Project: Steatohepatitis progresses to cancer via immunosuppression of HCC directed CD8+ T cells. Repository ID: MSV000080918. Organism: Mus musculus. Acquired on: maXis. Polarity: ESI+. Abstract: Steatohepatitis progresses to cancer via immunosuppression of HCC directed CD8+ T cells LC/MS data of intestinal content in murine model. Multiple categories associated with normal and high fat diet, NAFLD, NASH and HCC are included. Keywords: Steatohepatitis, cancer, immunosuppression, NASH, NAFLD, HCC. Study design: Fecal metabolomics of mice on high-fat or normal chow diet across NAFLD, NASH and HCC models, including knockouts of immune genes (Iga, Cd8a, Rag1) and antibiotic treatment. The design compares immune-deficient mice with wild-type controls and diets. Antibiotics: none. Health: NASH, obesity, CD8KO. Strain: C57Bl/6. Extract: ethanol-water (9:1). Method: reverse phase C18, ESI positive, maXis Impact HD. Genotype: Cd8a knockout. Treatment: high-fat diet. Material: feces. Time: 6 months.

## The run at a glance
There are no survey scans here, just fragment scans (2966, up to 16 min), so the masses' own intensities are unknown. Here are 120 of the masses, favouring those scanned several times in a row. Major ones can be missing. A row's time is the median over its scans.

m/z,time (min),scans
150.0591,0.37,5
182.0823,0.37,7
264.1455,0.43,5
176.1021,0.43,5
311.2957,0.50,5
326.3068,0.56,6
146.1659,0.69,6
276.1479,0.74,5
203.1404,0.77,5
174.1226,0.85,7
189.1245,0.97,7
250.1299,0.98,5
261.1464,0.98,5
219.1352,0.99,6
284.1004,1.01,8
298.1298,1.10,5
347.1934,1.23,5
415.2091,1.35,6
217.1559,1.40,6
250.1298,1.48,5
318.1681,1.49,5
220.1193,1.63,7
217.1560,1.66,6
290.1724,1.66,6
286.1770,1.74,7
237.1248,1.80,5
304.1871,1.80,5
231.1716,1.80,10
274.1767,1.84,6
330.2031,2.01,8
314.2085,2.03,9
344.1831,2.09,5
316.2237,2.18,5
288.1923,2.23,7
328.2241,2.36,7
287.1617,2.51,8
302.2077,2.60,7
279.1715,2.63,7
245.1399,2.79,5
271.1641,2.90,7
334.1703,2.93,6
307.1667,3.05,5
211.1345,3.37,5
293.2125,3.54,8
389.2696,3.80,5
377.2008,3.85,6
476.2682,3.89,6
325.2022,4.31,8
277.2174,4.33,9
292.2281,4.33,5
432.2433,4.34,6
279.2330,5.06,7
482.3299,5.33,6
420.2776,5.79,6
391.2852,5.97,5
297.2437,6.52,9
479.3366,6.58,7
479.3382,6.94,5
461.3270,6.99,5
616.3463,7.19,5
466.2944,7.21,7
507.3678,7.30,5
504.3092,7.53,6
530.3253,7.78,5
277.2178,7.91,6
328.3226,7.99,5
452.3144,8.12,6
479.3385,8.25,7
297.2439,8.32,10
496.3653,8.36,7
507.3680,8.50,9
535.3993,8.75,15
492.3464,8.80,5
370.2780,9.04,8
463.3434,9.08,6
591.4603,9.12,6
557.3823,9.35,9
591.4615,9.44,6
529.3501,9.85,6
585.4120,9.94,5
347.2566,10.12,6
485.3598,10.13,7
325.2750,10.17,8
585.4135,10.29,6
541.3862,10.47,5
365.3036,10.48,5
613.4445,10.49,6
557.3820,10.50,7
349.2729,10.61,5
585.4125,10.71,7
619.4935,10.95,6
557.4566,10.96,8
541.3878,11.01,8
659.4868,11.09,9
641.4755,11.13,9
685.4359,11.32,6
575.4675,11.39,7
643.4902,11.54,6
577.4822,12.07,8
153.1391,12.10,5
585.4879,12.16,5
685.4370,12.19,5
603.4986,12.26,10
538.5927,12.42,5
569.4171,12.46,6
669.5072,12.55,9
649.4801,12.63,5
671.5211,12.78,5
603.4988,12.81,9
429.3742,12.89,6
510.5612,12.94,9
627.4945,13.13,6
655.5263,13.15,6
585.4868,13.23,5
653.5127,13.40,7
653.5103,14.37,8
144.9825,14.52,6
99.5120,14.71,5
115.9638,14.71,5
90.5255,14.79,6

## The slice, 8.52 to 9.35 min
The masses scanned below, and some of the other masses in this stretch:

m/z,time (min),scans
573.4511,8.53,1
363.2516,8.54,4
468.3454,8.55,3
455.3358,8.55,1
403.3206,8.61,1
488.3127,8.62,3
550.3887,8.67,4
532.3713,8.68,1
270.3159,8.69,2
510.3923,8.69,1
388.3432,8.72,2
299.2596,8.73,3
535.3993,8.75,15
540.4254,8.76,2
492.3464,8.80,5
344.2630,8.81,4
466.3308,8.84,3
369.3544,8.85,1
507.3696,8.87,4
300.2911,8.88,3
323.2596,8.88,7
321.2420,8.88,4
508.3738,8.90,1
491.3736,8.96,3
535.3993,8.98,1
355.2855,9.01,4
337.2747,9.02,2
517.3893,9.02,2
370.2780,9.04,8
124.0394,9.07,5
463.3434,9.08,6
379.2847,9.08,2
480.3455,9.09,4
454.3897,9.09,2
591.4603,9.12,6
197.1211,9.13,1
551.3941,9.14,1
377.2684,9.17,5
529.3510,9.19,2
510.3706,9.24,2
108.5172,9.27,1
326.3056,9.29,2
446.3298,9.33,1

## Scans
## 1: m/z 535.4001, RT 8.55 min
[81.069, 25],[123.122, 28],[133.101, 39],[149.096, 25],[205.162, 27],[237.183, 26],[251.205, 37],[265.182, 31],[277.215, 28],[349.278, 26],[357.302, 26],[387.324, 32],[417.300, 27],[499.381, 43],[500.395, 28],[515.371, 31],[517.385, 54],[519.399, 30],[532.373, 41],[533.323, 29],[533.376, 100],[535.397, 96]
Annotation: Neutral losses: 2 H2O to 499.381. By mass alone: 133.101 C10H13+.

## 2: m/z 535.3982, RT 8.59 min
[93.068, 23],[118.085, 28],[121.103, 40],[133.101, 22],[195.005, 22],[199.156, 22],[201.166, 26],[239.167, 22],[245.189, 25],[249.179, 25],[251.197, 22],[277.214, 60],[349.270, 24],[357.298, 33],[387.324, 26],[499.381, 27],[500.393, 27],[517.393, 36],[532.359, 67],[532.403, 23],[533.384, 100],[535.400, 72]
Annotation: Neutral losses: 2 H2O to 499.381. By mass alone: 121.103 C9H13+, 118.085 C5H12NO2+.

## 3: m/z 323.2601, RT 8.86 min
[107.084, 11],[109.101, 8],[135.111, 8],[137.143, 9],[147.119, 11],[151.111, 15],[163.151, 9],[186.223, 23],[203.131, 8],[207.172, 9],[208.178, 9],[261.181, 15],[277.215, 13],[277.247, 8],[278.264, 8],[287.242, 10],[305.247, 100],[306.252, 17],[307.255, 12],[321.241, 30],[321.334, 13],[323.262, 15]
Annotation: Ion formula probably C20H35O3+.
Peak formulas, by exact mass: m/z 107.084 C8H11+; m/z 109.101 C8H13+; m/z 151.111 C10H15O+; m/z 207.172 C14H23O+; m/z 277.215 C18H29O2+ (loss of C2H6O); m/z 305.247 C20H33O2+ (loss of H2O); m/z 323.262 precursor

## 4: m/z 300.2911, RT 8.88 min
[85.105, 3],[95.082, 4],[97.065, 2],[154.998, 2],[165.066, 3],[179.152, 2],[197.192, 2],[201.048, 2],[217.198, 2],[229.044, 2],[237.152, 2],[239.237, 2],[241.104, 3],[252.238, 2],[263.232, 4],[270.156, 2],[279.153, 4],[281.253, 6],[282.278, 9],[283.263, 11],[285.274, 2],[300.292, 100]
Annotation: Tentatively Palmitoylethanolamide, CCCCCCCCCCCCCCCC(=O)NCCO or a related isomer (C18H37NO2, [M+H]+).

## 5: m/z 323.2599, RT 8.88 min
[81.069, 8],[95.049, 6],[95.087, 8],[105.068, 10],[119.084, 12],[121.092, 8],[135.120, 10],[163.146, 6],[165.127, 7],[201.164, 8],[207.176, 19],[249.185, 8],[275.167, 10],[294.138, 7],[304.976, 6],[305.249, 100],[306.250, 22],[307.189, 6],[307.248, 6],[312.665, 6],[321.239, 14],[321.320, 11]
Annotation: Ion formula probably C20H35O3+.
Peak formulas, by exact mass: m/z 81.069 C6H9+; m/z 95.049 C6H7O+; m/z 95.087 C7H11+; m/z 105.068 C8H9+; m/z 119.084 C9H11+; m/z 165.127 C11H17O+; m/z 207.176 C14H23O+; m/z 249.185 C16H25O2+ (loss of C4H10O); m/z 305.249 C20H33O2+ (loss of H2O)

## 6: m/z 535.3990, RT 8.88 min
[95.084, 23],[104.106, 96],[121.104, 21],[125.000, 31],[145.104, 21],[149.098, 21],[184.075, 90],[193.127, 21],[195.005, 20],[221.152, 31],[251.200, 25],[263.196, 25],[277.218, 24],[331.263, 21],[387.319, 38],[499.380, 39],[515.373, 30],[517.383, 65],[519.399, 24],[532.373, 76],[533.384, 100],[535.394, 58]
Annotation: Neutral losses: 2 H2O to 499.380. By mass alone: 104.106 C5H14NO+.

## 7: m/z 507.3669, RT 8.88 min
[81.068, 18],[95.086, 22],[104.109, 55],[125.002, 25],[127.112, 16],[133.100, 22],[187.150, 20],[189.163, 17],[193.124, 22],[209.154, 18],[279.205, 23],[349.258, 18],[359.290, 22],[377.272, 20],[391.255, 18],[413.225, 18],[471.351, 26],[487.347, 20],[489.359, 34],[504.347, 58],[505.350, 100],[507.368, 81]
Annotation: Ion formula probably C30H51O6+.

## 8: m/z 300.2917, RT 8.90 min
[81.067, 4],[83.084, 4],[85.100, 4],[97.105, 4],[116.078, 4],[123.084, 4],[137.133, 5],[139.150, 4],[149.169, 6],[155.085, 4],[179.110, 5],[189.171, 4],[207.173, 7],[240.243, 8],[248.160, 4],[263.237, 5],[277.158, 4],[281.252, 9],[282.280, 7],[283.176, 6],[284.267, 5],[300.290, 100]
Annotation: Ion formula probably C18H38NO2+.

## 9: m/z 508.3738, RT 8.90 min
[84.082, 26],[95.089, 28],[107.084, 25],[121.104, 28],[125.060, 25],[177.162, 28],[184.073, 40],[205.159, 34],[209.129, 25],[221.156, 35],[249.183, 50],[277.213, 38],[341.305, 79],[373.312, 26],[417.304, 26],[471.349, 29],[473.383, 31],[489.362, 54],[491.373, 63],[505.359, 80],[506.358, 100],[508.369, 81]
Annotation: By mass alone: 84.082 C5H10N+.

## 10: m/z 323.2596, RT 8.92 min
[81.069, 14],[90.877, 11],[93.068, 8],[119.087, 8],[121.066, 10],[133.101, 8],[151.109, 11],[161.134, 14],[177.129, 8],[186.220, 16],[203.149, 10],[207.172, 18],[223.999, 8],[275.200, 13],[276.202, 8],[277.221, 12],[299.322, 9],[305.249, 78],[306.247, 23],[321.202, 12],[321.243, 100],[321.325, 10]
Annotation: Ion formula probably C20H35O3+.

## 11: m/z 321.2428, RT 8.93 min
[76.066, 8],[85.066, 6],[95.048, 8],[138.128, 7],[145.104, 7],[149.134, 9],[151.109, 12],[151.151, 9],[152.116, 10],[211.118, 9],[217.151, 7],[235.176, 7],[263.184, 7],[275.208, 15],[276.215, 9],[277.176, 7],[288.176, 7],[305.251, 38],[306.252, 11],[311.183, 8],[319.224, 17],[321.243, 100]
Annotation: Ion formula probably C20H33O3+. A better scan would help confirm this.

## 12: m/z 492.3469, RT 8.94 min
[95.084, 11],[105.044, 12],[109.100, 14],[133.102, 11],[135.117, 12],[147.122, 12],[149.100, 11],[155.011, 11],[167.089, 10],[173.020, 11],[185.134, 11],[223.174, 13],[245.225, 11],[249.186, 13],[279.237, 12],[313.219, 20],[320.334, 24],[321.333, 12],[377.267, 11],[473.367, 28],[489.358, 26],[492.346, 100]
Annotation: Composition C25H51NO6P+; not identified further. A better scan would help confirm this.

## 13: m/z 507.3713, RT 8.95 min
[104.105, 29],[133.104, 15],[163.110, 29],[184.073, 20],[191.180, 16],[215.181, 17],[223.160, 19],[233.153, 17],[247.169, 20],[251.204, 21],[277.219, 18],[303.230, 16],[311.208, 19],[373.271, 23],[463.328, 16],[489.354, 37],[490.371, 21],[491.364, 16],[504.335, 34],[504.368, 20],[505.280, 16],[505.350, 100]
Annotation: Ion formula probably C30H51O6+. A better scan would help confirm this.

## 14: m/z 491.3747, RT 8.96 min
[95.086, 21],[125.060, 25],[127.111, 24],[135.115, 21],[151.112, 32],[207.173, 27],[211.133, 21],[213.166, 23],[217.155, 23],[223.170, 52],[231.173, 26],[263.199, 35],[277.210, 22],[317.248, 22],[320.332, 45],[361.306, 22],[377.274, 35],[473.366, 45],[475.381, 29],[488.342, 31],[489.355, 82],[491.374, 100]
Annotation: Ion formula probably C30H51O5+.

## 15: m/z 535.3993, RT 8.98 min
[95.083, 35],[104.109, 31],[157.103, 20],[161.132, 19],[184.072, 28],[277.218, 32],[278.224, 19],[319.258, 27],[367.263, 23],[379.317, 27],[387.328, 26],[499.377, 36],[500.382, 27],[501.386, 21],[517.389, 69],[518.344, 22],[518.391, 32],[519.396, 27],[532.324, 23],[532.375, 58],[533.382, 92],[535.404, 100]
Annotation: Neutral losses: H2O to 517.389, 2 H2O to 499.377.

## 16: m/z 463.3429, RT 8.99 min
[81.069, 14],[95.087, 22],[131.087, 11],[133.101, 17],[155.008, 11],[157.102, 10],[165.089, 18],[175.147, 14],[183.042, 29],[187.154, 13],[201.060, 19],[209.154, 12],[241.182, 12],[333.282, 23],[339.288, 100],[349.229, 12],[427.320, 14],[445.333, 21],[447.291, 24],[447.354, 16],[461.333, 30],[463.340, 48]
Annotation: Ion formula probably C28H47O5+.
Peak formulas, by exact mass: m/z 81.069 C6H9+; m/z 95.087 C7H11+; m/z 133.101 C10H13+; m/z 157.102 C12H13+; m/z 165.089 C10H13O2+; m/z 175.147 C13H19+; m/z 183.042 C12H7O2+; m/z 209.154 C13H21O2+; m/z 241.182 C14H25O3+; m/z 333.282 C22H37O2+; m/z 339.288 C21H39O3+; m/z 427.320 C28H43O3+ (loss of 2 H2O); m/z 445.333 C28H45O4+ (loss of H2O)
Possible structures for C28H46O5 [M+H]+ (probability): CC(C)C(C)CC(O)C(C)C1CCC2(O)C3=CC(=O)C4CC(O)C(O)CC4(C)C3CCC12C, p=0.20; none of these, p=0.80

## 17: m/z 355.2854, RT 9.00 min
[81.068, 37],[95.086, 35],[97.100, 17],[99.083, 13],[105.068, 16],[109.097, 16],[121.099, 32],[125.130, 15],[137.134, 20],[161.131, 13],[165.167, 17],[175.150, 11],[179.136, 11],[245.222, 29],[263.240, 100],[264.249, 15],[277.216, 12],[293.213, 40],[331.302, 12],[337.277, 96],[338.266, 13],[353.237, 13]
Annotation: Composition C21H39O4+; not identified further. Some main peaks are unassigned, so the spectrum may be mixed.

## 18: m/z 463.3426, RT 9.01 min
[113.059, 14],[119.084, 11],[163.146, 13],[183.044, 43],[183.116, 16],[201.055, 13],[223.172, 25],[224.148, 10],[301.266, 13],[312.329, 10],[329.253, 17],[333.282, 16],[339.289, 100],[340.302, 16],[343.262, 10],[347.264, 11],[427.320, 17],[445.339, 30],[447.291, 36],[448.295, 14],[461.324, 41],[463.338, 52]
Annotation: Ion formula probably C28H47O5+.
Peak formulas, by exact mass: m/z 113.059 C6H9O2+; m/z 119.084 C9H11+; m/z 163.146 C12H19+; m/z 183.044 C12H7O2+; m/z 183.116 C14H15+; m/z 201.055 C12H9O3+; m/z 223.172 C14H23O2+; m/z 333.282 C22H37O2+; m/z 339.289 C21H39O3+; m/z 343.262 C23H35O2+; m/z 427.320 C28H43O3+ (loss of 2 H2O); m/z 463.338 precursor

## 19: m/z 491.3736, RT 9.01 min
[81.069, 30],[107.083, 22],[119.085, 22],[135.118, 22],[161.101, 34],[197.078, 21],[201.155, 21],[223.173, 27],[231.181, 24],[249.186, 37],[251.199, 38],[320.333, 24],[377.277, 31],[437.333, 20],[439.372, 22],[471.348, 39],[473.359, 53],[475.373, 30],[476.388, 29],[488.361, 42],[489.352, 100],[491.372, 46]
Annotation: Ion formula probably C30H51O5+. Some main peaks are unassigned, so the spectrum may be mixed.

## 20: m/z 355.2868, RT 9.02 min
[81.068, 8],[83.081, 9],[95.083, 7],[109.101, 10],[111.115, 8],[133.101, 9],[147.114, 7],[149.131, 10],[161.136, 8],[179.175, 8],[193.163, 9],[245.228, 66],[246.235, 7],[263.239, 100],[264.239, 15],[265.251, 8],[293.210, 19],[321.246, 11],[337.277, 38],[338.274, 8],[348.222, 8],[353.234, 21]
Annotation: Probably MG 18:2, C21H38O4, as [M+H]+.
Peak formulas, by exact mass: m/z 109.101 C8H13+; m/z 133.101 C10H13+; m/z 149.131 C11H17+; m/z 245.228 C18H29+; m/z 263.239 C18H31O+ (loss of C3H8O3); m/z 265.251 C18H33O+ (loss of C3H6O3); m/z 293.210 C18H29O3+; m/z 337.277 C21H37O3+ (loss of H2O)

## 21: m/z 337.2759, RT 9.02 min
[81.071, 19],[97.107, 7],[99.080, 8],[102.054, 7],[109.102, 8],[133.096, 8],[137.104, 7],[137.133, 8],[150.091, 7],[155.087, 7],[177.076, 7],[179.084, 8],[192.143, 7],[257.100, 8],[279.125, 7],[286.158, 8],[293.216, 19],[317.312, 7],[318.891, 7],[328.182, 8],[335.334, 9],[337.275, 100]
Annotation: Ion formula probably C21H37O3+. A better scan would help confirm this.

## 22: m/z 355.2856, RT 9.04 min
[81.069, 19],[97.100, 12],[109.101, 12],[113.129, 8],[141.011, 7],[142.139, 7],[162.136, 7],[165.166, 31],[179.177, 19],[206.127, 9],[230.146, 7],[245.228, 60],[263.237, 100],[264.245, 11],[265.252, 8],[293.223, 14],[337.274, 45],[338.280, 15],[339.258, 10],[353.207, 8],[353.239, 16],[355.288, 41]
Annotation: A weak lead: MG 18:2, C21H38O4, [M+H]+.
Peak formulas, by exact mass: m/z 81.069 C6H9+; m/z 97.100 C7H13+; m/z 109.101 C8H13+; m/z 179.177 C13H23+; m/z 245.228 C18H29+; m/z 263.237 C18H31O+ (loss of C3H8O3); m/z 265.252 C18H33O+ (loss of C3H6O3); m/z 337.274 C21H37O3+ (loss of H2O); m/z 355.288 precursor

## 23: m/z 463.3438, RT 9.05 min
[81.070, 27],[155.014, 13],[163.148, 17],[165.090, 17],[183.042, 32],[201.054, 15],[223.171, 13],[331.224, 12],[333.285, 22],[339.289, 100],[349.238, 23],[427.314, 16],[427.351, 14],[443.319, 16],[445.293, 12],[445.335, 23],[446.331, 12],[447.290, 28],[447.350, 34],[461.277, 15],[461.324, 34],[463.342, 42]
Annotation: Ion formula probably C28H47O5+. A better scan would help confirm this.

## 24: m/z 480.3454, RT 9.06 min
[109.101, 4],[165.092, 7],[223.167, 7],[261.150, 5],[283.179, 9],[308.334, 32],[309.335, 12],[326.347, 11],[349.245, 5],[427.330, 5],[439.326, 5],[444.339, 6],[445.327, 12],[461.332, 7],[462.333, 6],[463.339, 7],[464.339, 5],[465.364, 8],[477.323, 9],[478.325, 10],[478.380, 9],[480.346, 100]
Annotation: Ion formula probably C24H51NO6P+. A better scan would help confirm this.

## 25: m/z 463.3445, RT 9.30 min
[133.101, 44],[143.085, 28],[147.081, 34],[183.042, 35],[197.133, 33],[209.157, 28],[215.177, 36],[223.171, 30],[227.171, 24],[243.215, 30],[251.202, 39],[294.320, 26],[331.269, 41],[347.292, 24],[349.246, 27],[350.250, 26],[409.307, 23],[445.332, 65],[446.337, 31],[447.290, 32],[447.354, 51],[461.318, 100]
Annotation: Ion formula probably C28H47O5+. A better scan would help confirm this.

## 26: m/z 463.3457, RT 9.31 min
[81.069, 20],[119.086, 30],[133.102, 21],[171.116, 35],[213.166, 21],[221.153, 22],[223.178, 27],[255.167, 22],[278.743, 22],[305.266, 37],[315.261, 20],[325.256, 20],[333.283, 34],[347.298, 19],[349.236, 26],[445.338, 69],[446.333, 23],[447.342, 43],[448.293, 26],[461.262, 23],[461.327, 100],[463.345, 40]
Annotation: Ion formula probably C28H47O5+. A better scan would help confirm this.

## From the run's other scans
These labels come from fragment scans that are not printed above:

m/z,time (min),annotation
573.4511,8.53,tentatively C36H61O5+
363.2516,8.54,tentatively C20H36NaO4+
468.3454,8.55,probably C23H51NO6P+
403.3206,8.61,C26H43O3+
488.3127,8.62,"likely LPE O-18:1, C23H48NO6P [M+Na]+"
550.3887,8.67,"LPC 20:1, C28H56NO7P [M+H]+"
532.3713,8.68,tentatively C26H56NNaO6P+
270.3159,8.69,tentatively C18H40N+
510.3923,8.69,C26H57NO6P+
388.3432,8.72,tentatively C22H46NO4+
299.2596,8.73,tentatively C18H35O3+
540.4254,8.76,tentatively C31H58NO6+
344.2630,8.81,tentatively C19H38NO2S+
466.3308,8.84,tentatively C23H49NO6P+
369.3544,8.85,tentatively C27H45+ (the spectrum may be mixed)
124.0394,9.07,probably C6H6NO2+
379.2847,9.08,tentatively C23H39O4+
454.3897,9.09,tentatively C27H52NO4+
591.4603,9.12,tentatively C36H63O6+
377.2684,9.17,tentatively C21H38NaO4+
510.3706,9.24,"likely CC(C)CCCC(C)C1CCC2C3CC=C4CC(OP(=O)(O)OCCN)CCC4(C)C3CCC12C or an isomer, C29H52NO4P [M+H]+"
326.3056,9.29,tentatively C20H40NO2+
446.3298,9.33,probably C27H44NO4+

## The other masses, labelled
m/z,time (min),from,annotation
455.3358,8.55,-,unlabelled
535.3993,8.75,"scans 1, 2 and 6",unlabelled
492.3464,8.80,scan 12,probably C25H51NO6P+
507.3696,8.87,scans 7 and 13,tentatively C30H51O6+
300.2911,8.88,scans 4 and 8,"tentatively Palmitoylethanolamide or an isomer, C18H37NO2 [M+H]+"
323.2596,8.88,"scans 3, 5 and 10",tentatively C20H35O3+
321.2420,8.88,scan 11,tentatively C20H33O3+
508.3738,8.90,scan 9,unlabelled
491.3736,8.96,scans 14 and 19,tentatively C30H51O5+
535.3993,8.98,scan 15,unlabelled
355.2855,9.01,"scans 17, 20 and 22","likely MG 18:2, C21H38O4 [M+H]+"
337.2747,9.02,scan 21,tentatively C21H37O3+
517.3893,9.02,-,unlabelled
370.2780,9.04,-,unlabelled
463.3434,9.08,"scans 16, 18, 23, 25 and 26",tentatively C28H47O5+
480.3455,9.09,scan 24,tentatively C24H51NO6P+
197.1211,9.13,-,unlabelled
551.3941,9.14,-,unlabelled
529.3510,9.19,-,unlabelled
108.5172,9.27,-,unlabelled